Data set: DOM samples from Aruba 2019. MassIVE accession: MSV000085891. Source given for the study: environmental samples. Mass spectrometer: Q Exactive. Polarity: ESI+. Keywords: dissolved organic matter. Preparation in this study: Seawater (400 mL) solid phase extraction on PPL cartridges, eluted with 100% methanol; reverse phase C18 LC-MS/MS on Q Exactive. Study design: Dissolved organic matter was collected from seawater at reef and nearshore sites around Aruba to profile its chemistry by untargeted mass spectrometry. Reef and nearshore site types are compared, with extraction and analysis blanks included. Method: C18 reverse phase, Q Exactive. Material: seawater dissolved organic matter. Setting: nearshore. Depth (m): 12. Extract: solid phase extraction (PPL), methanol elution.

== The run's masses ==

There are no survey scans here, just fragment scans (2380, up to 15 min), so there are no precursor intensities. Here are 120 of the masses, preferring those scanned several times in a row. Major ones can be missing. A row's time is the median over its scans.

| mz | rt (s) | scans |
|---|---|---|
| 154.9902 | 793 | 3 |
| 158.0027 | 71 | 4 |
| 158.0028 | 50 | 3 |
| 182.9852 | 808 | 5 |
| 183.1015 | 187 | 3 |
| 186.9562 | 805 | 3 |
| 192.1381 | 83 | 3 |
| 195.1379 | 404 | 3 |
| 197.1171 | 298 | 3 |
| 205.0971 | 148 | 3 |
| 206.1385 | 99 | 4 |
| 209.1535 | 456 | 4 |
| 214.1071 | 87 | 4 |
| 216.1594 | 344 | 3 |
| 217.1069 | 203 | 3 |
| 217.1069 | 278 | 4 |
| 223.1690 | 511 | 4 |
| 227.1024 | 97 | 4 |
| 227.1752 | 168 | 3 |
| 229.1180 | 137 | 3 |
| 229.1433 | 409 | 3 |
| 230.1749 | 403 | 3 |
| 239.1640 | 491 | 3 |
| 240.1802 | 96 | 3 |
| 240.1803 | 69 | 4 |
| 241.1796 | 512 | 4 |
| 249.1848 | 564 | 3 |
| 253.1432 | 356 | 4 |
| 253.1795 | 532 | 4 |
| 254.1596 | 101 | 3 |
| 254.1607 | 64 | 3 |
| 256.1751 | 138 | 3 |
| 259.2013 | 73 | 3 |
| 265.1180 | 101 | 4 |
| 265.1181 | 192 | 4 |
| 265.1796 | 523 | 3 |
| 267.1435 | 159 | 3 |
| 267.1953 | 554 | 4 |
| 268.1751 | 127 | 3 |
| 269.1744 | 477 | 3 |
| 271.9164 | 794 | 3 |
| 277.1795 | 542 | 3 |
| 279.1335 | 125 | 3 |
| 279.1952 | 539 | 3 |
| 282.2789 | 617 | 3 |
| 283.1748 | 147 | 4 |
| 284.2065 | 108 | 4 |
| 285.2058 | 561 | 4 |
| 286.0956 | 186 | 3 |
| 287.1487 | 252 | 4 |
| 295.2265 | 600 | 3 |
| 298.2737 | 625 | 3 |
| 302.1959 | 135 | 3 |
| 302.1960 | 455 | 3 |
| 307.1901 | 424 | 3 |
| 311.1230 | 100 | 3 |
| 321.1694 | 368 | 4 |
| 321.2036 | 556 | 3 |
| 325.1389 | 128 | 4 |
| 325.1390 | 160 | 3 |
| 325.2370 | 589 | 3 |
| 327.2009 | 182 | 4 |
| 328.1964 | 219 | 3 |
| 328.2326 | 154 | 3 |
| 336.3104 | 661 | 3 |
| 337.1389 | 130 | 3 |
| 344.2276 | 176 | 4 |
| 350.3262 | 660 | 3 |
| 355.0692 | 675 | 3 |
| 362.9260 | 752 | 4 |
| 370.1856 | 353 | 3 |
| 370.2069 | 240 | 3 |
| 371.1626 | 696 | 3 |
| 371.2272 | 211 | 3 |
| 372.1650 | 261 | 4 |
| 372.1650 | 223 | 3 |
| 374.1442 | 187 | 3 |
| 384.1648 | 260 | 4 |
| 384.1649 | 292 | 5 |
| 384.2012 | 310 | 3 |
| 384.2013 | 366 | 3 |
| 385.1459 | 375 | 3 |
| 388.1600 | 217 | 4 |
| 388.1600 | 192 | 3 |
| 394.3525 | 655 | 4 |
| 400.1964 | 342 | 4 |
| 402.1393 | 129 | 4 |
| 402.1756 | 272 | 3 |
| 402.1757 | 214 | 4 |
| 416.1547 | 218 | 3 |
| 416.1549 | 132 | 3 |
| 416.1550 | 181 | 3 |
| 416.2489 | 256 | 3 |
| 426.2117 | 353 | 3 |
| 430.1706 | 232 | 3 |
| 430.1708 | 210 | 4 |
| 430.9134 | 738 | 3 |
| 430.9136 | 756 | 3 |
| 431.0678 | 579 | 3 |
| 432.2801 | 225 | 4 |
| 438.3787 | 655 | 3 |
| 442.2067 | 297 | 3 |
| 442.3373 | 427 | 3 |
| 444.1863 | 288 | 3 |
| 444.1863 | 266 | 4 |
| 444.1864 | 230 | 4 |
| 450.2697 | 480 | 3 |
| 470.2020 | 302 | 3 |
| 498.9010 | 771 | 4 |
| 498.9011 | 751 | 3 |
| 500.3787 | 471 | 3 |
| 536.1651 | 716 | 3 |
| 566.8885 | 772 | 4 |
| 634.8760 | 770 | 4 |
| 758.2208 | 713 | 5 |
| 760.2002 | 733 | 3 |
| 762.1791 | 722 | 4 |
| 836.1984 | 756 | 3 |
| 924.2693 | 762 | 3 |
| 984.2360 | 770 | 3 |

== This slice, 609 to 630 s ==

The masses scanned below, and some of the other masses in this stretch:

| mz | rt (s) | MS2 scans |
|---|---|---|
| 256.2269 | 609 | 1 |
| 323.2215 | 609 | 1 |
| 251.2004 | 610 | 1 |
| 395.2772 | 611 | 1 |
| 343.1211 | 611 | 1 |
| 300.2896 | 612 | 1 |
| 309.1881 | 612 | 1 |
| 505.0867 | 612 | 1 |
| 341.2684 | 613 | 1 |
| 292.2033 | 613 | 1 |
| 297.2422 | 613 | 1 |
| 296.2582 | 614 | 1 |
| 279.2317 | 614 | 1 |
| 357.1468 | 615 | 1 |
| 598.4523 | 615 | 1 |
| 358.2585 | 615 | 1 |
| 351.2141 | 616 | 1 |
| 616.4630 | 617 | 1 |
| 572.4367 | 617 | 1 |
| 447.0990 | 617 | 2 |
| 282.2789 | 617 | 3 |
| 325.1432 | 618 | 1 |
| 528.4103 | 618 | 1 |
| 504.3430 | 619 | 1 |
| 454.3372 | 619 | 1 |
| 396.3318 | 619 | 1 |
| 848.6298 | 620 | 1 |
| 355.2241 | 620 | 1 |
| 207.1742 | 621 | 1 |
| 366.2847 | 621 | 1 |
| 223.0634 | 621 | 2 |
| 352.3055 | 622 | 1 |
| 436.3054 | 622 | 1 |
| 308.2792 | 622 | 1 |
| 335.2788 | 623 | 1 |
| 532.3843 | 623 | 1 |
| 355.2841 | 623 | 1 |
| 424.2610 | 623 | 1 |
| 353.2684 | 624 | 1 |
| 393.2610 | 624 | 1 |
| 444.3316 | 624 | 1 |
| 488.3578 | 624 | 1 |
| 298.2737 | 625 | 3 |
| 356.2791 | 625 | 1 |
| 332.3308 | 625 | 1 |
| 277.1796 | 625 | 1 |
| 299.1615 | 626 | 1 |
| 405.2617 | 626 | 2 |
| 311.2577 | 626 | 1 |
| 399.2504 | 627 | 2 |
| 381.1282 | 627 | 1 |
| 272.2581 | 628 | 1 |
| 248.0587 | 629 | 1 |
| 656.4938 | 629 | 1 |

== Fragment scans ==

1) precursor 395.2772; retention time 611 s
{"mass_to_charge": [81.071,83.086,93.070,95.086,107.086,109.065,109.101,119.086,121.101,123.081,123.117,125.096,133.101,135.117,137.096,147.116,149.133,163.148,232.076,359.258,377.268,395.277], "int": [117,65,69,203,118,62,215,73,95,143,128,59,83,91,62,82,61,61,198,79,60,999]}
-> C23H39O5+; most likely C23H38O5 as [M+H]+. No structure assigned. Confidence 0.75.
Peak assignments:
395.277 = C23H39O5+ precursor
359.258 = C23H35O3+ loss of 2 H2O
163.148 = C12H19+
149.133 = C11H17+
147.116 = C11H15+
137.096 = C9H13O+
135.117 = C10H15+
133.101 = C10H13+
125.096 = C8H13O+
123.117 = C9H15+
123.081 = C8H11O+
121.101 = C9H13+
119.086 = C9H11+
109.101 = C8H13+
109.065 = C7H9O+
107.086 = C8H11+
95.086 = C7H11+
93.070 = C7H9+
83.086 = C6H11+
81.071 = C6H9+
Possible structures for C23H38O5 [M+H]+ (probability):
0.10 tylactone, CCC1CC(C)C(=O)C=CC(C)=CC(C)C(CC)OC(=O)CC(O)C(C)C1O
0.90 other

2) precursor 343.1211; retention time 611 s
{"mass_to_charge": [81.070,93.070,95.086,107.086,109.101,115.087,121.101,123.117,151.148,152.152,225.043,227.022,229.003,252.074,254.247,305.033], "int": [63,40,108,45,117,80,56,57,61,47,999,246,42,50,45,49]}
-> Reads as siloxane background ion. Confidence 0.95.

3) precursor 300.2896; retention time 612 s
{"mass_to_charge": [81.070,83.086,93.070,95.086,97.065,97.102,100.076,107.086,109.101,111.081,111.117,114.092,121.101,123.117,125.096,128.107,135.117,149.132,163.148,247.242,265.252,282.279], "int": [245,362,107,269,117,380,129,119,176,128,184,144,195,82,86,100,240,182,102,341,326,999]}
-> The ion is C18H38NO2+. Confidence 1.00.
Peak assignments:
282.279 = C18H36NO+ loss of H2O
265.252 = C18H33O+ loss of H2O + NH3
247.242 = C18H31+ loss of 2 H2O + NH3
163.148 = C12H19+
149.132 = C11H17+
135.117 = C10H15+
128.107 = C7H14NO+ loss of C11H24O
125.096 = C8H13O+
123.117 = C9H15+
121.101 = C9H13+
114.092 = C6H12NO+ loss of C12H26O
111.117 = C8H15+ loss of C10H23NO2
111.081 = C7H11O+
109.101 = C8H13+
107.086 = C8H11+
100.076 = C5H10NO+
97.102 = C7H13+
97.065 = C6H9O+
95.086 = C7H11+
93.070 = C7H9+
83.086 = C6H11+
81.070 = C6H9+

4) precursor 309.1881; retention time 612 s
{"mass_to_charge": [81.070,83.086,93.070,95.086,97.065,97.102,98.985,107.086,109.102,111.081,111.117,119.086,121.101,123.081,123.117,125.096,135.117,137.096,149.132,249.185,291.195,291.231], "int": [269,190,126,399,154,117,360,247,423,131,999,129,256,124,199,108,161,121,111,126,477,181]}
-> Best ion formula, uncertain: C18H29O2S+. This ion alone may not settle the call. Confidence 0.82.
Peak assignments:
249.185 = C16H25O2+ loss of C2H4S
149.132 = C11H17+ loss of C7H12O2S
137.096 = C9H13O+ loss of C9H16OS
135.117 = C10H15+ loss of C8H14O2S
125.096 = C8H13O+ loss of C10H16OS
123.117 = C9H15+ loss of C9H14O2S
123.081 = C8H11O+ loss of C10H18OS
121.101 = C9H13+ loss of C9H16O2S
119.086 = C9H11+ loss of C9H18O2S
111.117 = C8H15+ loss of C10H14O2S
111.081 = C7H11O+ loss of C11H18OS
109.102 = C8H13+
107.086 = C8H11+
97.102 = C7H13+
97.065 = C6H9O+
95.086 = C7H11+
93.070 = C7H9+
83.086 = C6H11+
81.070 = C6H9+

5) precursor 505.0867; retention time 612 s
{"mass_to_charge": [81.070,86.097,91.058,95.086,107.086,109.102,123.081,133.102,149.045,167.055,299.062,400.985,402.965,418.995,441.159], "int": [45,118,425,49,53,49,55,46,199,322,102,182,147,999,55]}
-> Fragments with one fitting formula: 149.045 C5H9O5+, 123.081 C8H11O+, 107.086 C8H11+, 86.097 C5H12N+. Formula: undetermined. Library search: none.

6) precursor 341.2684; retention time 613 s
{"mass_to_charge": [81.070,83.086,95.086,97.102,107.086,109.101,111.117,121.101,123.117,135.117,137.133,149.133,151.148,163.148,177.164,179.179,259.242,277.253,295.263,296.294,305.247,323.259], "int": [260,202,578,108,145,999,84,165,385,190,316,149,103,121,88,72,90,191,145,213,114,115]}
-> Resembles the [M+H]+ spectrum of Nephromopsic acid (CCCCCCCCCCCCCC1OC(=O)C(C)C1C(=O)O, m/z 327.2530); the precursor differs by +CH2. That gives C20H36O4 ([M+H]+). Treat the relationship as a lead only.
Peak assignments:
323.259 = C20H35O3+ loss of H2O
305.247 = C20H33O2+ loss of 2 H2O
295.263 = C19H35O2+ loss of CH2O2
277.253 = C19H33O+ loss of CH2O2 + H2O
259.242 = C19H31+
179.179 = C13H23+ loss of C7H14O4
151.148 = C11H19+ loss of C9H18O4
149.133 = C11H17+ loss of C9H20O4
137.133 = C10H17+
135.117 = C10H15+
123.117 = C9H15+
121.101 = C9H13+
111.117 = C8H15+
109.101 = C8H13+
107.086 = C8H11+
97.102 = C7H13+
95.086 = C7H11+
83.086 = C6H11+
81.070 = C6H9+

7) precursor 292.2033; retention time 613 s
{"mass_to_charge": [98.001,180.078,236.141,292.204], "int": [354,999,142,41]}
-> C14H31NO3P+; most likely C14H30NO3P as [M+H]+. No structure assigned. Confidence 0.88. Likely class: Organic phosphoric acids and derivatives.
Peak assignments:
292.204 = C14H31NO3P+ precursor
236.141 = C10H23NO3P+ loss of C4H8
180.078 = C6H15NO3P+ loss of C8H16
Possible structures for C14H30NO3P [M+H]+ (probability):
0.10 N-[bis[(2-methylpropan-2-yl)oxy]phosphoryl]cyclohexanamine, CC(C)(C)OP(=O)(NC1CCCCC1)OC(C)(C)C
0.07 N-dibutoxyphosphorylcyclohexanamine, CCCCOP(=O)(NC1CCCCC1)OCCCC
0.83 other

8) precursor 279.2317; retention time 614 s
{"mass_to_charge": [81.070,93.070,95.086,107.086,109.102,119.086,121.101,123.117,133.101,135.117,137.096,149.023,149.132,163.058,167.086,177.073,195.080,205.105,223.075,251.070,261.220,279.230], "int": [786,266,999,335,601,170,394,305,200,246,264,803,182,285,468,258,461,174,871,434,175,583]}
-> The ion is C18H31O2+. Confidence 1.00.
Peak assignments:
279.230 = C18H31O2+ precursor
149.132 = C11H17+ loss of C7H14O2
137.096 = C9H13O+ loss of C9H18O
135.117 = C10H15+ loss of C8H16O2
133.101 = C10H13+ loss of C8H18O2
123.117 = C9H15+ loss of C9H16O2
121.101 = C9H13+ loss of C9H18O2
119.086 = C9H11+ loss of C9H20O2
109.102 = C8H13+ loss of C10H18O2
107.086 = C8H11+ loss of C10H20O2
95.086 = C7H11+ loss of C11H20O2
93.070 = C7H9+ loss of C11H22O2
81.070 = C6H9+ loss of C12H22O2

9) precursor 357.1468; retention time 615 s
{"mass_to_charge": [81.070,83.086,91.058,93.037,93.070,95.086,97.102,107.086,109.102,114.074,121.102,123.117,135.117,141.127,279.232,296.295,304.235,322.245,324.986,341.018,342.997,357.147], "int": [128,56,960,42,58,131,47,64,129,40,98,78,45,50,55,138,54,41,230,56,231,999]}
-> Fragments with one fitting formula: 141.127 C9H17O+, 123.117 C9H15+, 121.102 C9H13+, 109.102 C8H13+, 107.086 C8H11+, 95.086 C7H11+, 93.070 C7H9+, 81.070 C6H9+. Tentative formulas, best first: C16H25N2O5S+ 0.10. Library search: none.

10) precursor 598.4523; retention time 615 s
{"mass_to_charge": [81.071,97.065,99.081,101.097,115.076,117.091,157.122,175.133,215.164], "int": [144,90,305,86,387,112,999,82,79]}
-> C30H64NO10+; most likely C30H60O10 as [M+NH4]+. No structure assigned. Confidence 0.91. Likely class: Organooxygen compounds.
Peak assignments:
215.164 = C12H23O3+
175.133 = C9H19O3+
157.122 = C9H17O2+
117.091 = C6H13O2+
115.076 = C6H11O2+
101.097 = C6H13O+
99.081 = C6H11O+
97.065 = C6H9O+
81.071 = C6H9+
Possible structures for C30H60O10 [M+NH4]+ (probability):
0.16 C=CCOCC(C)OCC(C)OCC(C)OCC(C)OCC(C)OCC(C)OCC(C)OCC(C)OCC(C)O (in silico)
0.04 C=CCOC(C)COC(C)COC(C)COC(C)COC(C)COC(C)COC(C)COC(C)COC(C)CO (in silico)
0.03 1,5,9,13,17,21,25,29,33,37-decaoxacyclotetracontane, C1COCCCOCCCOCCCOCCCOCCCOCCCOCCCOCCCOCCCOC1
0.77 other

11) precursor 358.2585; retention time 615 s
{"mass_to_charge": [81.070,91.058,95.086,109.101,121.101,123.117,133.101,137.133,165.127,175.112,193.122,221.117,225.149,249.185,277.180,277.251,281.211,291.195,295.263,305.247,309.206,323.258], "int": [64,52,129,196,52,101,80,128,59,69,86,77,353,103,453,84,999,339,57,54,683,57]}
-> The ion is C19H36NO5+. Confidence 1.00.
Peak assignments:
309.206 = C18H29O4+
291.195 = C18H27O3+
281.211 = C17H29O3+ loss of C2H7NO2
277.180 = C17H25O3+
249.185 = C16H25O2+
225.149 = C13H21O3+ loss of C6H15NO2
193.122 = C12H17O2+
175.112 = C12H15O+
165.127 = C11H17O+ loss of C8H19NO4
137.133 = C10H17+
133.101 = C10H13+
123.117 = C9H15+
121.101 = C9H13+
109.101 = C8H13+
95.086 = C7H11+
81.070 = C6H9+

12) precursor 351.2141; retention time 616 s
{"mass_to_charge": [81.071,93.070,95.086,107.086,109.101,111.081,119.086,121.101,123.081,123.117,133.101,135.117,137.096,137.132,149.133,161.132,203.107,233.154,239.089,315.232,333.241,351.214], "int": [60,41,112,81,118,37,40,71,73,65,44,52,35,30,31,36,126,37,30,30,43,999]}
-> Best ion formula, uncertain: C18H32NaO5+. This ion alone may not settle the call. Confidence 0.79.
Peak assignments:
351.214 = C18H32NaO5+ precursor
239.089 = C10H16NaO5+ loss of C8H16
233.154 = C15H21O2+
161.132 = C12H17+
149.133 = C11H17+
137.132 = C10H17+
137.096 = C9H13O+
135.117 = C10H15+
133.101 = C10H13+
123.117 = C9H15+
123.081 = C8H11O+
121.101 = C9H13+
119.086 = C9H11+
111.081 = C7H11O+
109.101 = C8H13+
107.086 = C8H11+
95.086 = C7H11+
93.070 = C7H9+
81.071 = C6H9+

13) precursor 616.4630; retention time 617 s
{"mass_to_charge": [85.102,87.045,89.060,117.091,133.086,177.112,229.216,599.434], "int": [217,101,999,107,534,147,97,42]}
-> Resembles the [M+NH4]+ spectrum of Polidocanol (CCCCCCCCCCCCOCCOCCOCCOCCOCCOCCOCCOCCOCCO, m/z 600.4681); the precursor differs by +O. Likely C30H62O11, observed as [M+NH4]+. Likely change: an extra oxygen (hydroxylated or oxidized form). The scaffold is a hypothesis.
Peak assignments:
229.216 = C14H29O2+
177.112 = C8H17O4+
133.086 = C6H13O3+
117.091 = C6H13O2+
89.060 = C4H9O2+
87.045 = C4H7O2+
85.102 = C6H13+

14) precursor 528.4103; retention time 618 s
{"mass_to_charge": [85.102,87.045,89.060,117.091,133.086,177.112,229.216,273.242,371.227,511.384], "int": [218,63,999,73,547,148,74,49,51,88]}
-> C26H58NO9+; most likely C26H54O9 as [M+NH4]+. No structure assigned. Confidence 1.00.
Peak assignments:
511.384 = C26H55O9+ loss of NH3
371.227 = C16H35O9+ loss of C10H23N
273.242 = C16H33O3+
229.216 = C14H29O2+
177.112 = C8H17O4+
133.086 = C6H13O3+
117.091 = C6H13O2+
89.060 = C4H9O2+
87.045 = C4H7O2+
85.102 = C6H13+
Possible structures for C26H54O9 [M+NH4]+ (probability):
0.46 CCCCCCCCCCOCCOCCOCCOCCOCCOCCOCCOCCO
0.05 CC(C)CCCCCCCOCCOCCOCCOCCOCCOCCOCCOCCO
0.49 other

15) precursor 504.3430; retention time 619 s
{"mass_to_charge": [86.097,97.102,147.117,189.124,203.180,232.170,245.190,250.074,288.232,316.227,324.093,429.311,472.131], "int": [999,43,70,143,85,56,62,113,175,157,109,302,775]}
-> C28H46N3O5+; most likely C28H45N3O5 as [M+H]+. No structure assigned. Confidence 0.93.
Peak assignments:
429.311 = C26H41N2O3+ loss of C2H5NO2
316.227 = C20H30NO2+ loss of C8H16N2O3
288.232 = C19H30NO+
250.074 = C15H10N2O2+•
245.190 = C17H25O+
232.170 = C15H22NO+
203.180 = C15H23+
189.124 = C8H17N2O3+
147.117 = C11H15+
97.102 = C7H13+
86.097 = C5H12N+
Possible structures for C28H45N3O5 [M+H]+ (probability):
0.48 Antillatoxin, C=C1CC(O)=NC(C)C(=O)N(C)C(C(C)C)C(O)=NCC(=O)OC(C(C)=CC(C)=CC(C)(C)C)C1C
0.11 C=C1CC(=O)NC(C)C(=O)N(C)C(CCC)C(=O)NCC(=O)OC(C(C)=CC(C)=CC(C)(C)C)C1C
0.41 other

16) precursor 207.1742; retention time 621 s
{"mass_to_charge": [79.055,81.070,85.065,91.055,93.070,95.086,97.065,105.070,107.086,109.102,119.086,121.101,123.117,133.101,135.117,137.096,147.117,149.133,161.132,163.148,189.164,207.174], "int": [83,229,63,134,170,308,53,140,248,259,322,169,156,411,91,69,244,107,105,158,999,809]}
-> The ion is C14H23O+. Confidence 1.00.
Peak assignments:
207.174 = C14H23O+ precursor
189.164 = C14H21+ loss of H2O
163.148 = C12H19+ loss of C2H4O
161.132 = C12H17+ loss of C2H6O
149.133 = C11H17+ loss of C3H6O
147.117 = C11H15+ loss of C3H8O
137.096 = C9H13O+ loss of C5H10
135.117 = C10H15+ loss of C4H8O
133.101 = C10H13+ loss of C4H10O
123.117 = C9H15+ loss of C5H8O
121.101 = C9H13+ loss of C5H10O
119.086 = C9H11+ loss of C5H12O
109.102 = C8H13+ loss of C6H10O
107.086 = C8H11+ loss of C6H12O
105.070 = C8H9+ loss of C6H14O
97.065 = C6H9O+ loss of C8H14
95.086 = C7H11+ loss of C7H12O
93.070 = C7H9+ loss of C7H14O
91.055 = C7H7+ loss of C7H16O
85.065 = C5H9O+ loss of C9H14
81.070 = C6H9+ loss of C8H14O
79.055 = C6H7+ loss of C8H16O

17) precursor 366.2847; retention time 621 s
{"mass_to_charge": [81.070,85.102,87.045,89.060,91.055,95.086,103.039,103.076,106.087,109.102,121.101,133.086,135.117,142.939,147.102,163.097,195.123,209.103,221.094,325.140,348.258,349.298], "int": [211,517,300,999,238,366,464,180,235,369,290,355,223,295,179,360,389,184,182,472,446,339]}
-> The ion is C18H40NO6+. Confidence 0.97.
Peak assignments:
209.103 = C8H17O6+ loss of C10H23N
195.123 = C8H19O5+ loss of C10H21NO
163.097 = C7H15O4+
147.102 = C7H15O3+
135.117 = C10H15+
133.086 = C6H13O3+
121.101 = C9H13+
109.102 = C8H13+
103.076 = C5H11O2+
103.039 = C4H7O3+
95.086 = C7H11+
91.055 = C7H7+
89.060 = C4H9O2+
87.045 = C4H7O2+
85.102 = C6H13+
81.070 = C6H9+

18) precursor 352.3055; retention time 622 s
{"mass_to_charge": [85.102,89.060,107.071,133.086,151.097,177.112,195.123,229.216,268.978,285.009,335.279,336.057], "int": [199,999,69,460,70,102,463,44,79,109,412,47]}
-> C18H42NO5+; most likely C18H38O5 as [M+NH4]+. No structure assigned. Confidence 0.98.
Peak assignments:
335.279 = C18H39O5+ loss of NH3
195.123 = C8H19O5+ loss of C10H23N
151.097 = C6H15O4+
107.071 = C4H11O3+
85.102 = C6H13+
Possible structures for C18H38O5 [M+NH4]+ (probability):
0.37 2-[2-[2-(2-decoxyethoxy)ethoxy]ethoxy]ethanol, CCCCCCCCCCOCCOCCOCCOCCO
0.05 2-[2-[2-[2-(8-methylnonoxy)ethoxy]ethoxy]ethoxy]ethanol, CC(C)CCCCCCCOCCOCCOCCOCCO
0.58 other

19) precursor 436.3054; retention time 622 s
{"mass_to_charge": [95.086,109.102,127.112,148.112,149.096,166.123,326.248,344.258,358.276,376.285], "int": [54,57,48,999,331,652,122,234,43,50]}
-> The ion is C25H42NO5+. Confidence 0.95.
Peak assignments:
376.285 = C23H38NO3+ loss of C2H4O2
344.258 = C22H34NO2+ loss of C3H8O3
326.248 = C22H32NO+
166.123 = C10H16NO+
149.096 = C10H13O+
148.112 = C10H14N+
127.112 = C8H15O+
109.102 = C8H13+
95.086 = C7H11+

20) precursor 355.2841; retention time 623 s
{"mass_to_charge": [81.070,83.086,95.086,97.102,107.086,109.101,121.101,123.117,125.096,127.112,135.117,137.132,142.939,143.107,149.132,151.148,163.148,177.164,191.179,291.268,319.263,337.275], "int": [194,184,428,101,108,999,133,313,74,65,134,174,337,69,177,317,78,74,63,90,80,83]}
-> C21H39O4+; most likely C21H38O4 as [M+H]+. No structure assigned. Confidence 0.80.
Peak assignments:
337.275 = C21H37O3+ loss of H2O
319.263 = C21H35O2+ loss of 2 H2O
291.268 = C20H35O+ loss of CH2O2 + H2O
191.179 = C14H23+ loss of C7H16O4
177.164 = C13H21+ loss of C8H18O4
163.148 = C12H19+ loss of C9H20O4
151.148 = C11H19+
149.132 = C11H17+
143.107 = C8H15O2+
137.132 = C10H17+
135.117 = C10H15+
127.112 = C8H15O+
125.096 = C8H13O+
123.117 = C9H15+
121.101 = C9H13+
109.101 = C8H13+
107.086 = C8H11+
97.102 = C7H13+
95.086 = C7H11+
83.086 = C6H11+
81.070 = C6H9+

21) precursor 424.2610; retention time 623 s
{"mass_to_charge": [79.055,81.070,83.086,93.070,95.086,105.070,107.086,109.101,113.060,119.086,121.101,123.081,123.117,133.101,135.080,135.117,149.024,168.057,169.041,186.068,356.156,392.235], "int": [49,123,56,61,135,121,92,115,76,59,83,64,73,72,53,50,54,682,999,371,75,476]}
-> Tentatively Malyngamide K, CCCCCCCC(CC=CCCC(=O)NCC(=CCl)C1=CCCCC1=O)OC or a related isomer (C24H38ClNO3, [M+H]+). Confidence 0.57.
Peak assignments:
392.235 = C23H35ClNO2+ loss of CH4O
186.068 = C9H13ClNO+
169.041 = C9H10ClO+
168.057 = C9H11ClN+
149.024 = C8H5O3+
135.117 = C10H15+
135.080 = C9H11O+
133.101 = C10H13+
123.117 = C9H15+
123.081 = C8H11O+
121.101 = C9H13+
119.086 = C9H11+
113.060 = C6H9O2+
109.101 = C8H13+
107.086 = C8H11+
105.070 = C8H9+
95.086 = C7H11+
93.070 = C7H9+
83.086 = C6H11+
81.070 = C6H9+
79.055 = C6H7+

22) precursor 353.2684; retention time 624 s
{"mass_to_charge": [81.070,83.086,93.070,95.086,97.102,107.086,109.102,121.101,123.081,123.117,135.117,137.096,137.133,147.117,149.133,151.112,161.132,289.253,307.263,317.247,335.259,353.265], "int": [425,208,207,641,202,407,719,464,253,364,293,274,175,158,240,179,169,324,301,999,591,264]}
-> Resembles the [M+H]+ spectrum of Acaranoic acid (CCCCCCCCCCC1CC(C(=O)O)C(C)C(=O)O1, m/z 299.2217); the precursor differs by +C4H6. So [M+H]+ of C21H36O4. The scaffold is a hypothesis.
Peak assignments:
353.265 = C21H37O4+ precursor
335.259 = C21H35O3+ loss of H2O
317.247 = C21H33O2+ loss of 2 H2O
289.253 = C20H33O+ loss of CH2O2 + H2O
161.132 = C12H17+ loss of C9H20O4
149.133 = C11H17+
147.117 = C11H15+
137.133 = C10H17+
137.096 = C9H13O+
135.117 = C10H15+
123.117 = C9H15+
123.081 = C8H11O+
121.101 = C9H13+
109.102 = C8H13+
107.086 = C8H11+
97.102 = C7H13+
95.086 = C7H11+
93.070 = C7H9+
83.086 = C6H11+
81.070 = C6H9+

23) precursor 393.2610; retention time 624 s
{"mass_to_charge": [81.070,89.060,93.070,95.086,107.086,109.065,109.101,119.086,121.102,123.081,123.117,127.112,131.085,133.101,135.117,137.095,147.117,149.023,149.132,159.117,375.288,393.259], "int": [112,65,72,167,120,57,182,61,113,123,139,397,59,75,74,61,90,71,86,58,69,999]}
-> Best ion formula, uncertain: C21H38NaO5+. This spectrum alone may not be enough to confirm it. Confidence 0.57.
Peak assignments:
393.259 = C21H38NaO5+ precursor
159.117 = C12H15+
149.132 = C11H17+
147.117 = C11H15+
137.095 = C9H13O+
135.117 = C10H15+
133.101 = C10H13+
131.085 = C10H11+
127.112 = C8H15O+
123.117 = C9H15+
123.081 = C8H11O+
121.102 = C9H13+
119.086 = C9H11+
109.101 = C8H13+
109.065 = C7H9O+
107.086 = C8H11+
95.086 = C7H11+
93.070 = C7H9+
81.070 = C6H9+

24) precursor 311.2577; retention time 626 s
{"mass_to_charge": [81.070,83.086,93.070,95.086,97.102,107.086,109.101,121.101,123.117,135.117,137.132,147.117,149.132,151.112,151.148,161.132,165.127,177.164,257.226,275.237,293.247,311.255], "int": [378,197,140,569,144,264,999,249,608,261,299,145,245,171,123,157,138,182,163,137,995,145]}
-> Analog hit: FA 20:2 | [M+H]+ | delta +1.9793 | +O -CH2. That gives C19H34O3 ([M+H]+). The formula is firmer than the structure.
Peak assignments:
311.255 = C19H35O3+ precursor
293.247 = C19H33O2+ loss of H2O
275.237 = C19H31O+ loss of 2 H2O
177.164 = C13H21+ loss of C6H14O3
165.127 = C11H17O+ loss of C8H18O2
161.132 = C12H17+
151.148 = C11H19+ loss of C8H16O3
151.112 = C10H15O+ loss of C9H20O2
149.132 = C11H17+ loss of C8H18O3
147.117 = C11H15+
137.132 = C10H17+ loss of C9H18O3
135.117 = C10H15+ loss of C9H20O3
123.117 = C9H15+ loss of C10H20O3
121.101 = C9H13+ loss of C10H22O3
109.101 = C8H13+
107.086 = C8H11+
97.102 = C7H13+
95.086 = C7H11+
93.070 = C7H9+
83.086 = C6H11+
81.070 = C6H9+

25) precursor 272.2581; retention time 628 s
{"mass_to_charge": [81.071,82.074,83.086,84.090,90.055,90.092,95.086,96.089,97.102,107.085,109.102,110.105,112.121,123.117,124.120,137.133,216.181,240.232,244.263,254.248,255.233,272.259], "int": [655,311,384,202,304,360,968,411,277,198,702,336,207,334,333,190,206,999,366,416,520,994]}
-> C16H34NO2+; most likely C16H33NO2 as [M+H]+. No structure assigned. Confidence 0.89.
Peak assignments:
272.259 = C16H34NO2+ precursor
255.233 = C16H31O2+ loss of NH3
254.248 = C16H32NO+ loss of H2O
244.263 = C15H34NO+ loss of CO
240.232 = C15H30NO+ loss of CH4O
137.133 = C10H17+
123.117 = C9H15+
109.102 = C8H13+
107.085 = C8H11+
97.102 = C7H13+ loss of C9H21NO2
95.086 = C7H11+
90.092 = C4H12NO+ loss of C12H22O
90.055 = C3H8NO2+ loss of C13H26
83.086 = C6H11+ loss of C10H23NO2
81.071 = C6H9+
Possible structures for C16H33NO2 [M+H]+ (probability):
0.11 Myristoyl Ethanolamide, CCCCCCCCCCCCCC(=O)NCCO
0.89 other

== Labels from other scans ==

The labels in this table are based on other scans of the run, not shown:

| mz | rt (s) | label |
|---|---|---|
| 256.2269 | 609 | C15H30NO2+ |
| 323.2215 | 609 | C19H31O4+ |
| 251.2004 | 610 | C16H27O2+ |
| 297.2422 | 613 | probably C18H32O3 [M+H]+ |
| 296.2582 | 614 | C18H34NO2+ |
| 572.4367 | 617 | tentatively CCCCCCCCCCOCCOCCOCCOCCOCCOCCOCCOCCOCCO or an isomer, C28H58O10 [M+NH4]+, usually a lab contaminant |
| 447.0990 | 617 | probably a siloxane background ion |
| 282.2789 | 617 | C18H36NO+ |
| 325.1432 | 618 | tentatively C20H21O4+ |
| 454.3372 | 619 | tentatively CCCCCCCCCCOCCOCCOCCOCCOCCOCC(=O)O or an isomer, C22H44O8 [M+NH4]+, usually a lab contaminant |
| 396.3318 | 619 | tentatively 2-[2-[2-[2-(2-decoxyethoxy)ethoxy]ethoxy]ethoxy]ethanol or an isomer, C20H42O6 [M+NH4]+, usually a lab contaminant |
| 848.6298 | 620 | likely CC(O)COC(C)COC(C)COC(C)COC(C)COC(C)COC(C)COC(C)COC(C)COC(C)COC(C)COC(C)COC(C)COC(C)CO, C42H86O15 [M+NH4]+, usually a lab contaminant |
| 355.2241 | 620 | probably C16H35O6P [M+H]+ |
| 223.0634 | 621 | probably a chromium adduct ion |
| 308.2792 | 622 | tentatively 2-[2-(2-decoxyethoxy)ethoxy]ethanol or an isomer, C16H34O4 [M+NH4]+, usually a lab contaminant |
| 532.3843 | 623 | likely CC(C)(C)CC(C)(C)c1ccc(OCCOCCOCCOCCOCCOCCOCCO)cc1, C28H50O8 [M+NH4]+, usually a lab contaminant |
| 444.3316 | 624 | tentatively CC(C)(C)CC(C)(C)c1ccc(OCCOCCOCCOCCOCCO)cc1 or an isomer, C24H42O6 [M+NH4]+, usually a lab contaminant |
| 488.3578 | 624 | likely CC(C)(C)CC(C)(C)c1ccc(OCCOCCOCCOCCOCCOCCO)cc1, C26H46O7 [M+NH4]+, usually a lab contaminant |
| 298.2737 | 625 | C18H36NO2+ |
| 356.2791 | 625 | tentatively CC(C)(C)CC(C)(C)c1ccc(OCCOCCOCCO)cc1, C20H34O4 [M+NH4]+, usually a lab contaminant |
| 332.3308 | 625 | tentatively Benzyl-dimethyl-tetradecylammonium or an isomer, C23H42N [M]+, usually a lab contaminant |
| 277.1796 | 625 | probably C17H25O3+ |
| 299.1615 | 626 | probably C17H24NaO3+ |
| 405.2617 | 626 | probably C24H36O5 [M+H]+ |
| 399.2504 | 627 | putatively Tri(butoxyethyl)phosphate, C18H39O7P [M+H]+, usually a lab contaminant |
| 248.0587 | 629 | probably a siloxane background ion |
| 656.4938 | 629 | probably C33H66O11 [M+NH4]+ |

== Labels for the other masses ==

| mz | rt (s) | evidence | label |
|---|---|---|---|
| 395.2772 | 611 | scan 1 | probably C23H38O5 [M+H]+ |
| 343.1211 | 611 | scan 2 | probably a siloxane background ion |
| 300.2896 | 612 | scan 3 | C18H38NO2+ |
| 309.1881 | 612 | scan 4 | tentatively C18H29O2S+ |
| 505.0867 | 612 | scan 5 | unlabelled |
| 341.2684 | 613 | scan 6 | probably C20H36O4 [M+H]+ |
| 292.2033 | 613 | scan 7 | probably C14H30NO3P [M+H]+ |
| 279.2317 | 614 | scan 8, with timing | probably [M+H-H2O]+ of the molecule that gives 297.2422 (C18H32O3) |
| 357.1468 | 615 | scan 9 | unlabelled |
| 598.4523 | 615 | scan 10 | probably C30H60O10 [M+NH4]+ |
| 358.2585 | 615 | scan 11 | C19H36NO5+ |
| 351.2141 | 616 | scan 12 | tentatively C18H32NaO5+ |
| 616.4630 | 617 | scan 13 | probably C30H62O11 [M+NH4]+, in a PEG-type series, so probably a contaminant |
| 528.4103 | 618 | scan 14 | probably C26H54O9 [M+NH4]+, in a PEG-type series, so probably a contaminant |
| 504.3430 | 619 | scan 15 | probably C28H45N3O5 [M+H]+ |
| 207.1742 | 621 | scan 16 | C14H23O+ |
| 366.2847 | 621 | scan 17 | C18H40NO6+ |
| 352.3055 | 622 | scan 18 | probably C18H38O5 [M+NH4]+, in a PEG-type series, so probably a contaminant |
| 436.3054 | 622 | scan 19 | C25H42NO5+ |
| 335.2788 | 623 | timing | probably [M+H]+ of the molecule that gives 352.3055 (C18H38O5), in a PEG-type series, so probably a contaminant |
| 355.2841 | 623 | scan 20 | probably C21H38O4 [M+H]+ |
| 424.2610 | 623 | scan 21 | tentatively Malyngamide K or an isomer, C24H38ClNO3 [M+H]+ |
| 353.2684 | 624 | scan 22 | probably C21H36O4 [M+H]+ |
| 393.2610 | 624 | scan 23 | tentatively C21H38NaO5+ |
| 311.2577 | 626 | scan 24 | probably C19H34O3 [M+H]+ |
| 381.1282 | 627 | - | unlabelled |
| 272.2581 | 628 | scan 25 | probably C16H33NO2 [M+H]+ |

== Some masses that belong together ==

- At 613 s, 2 masses probably come from one molecule, C18H32O3: 297.2422 [M+H]+ and 279.2317 [M+H-H2O]+.
- At 622 s, 2 masses probably come from one molecule, C18H38O5, in a PEG-type series, so probably a contaminant: 352.3055 [M+NH4]+ and 335.2788 [M+H]+.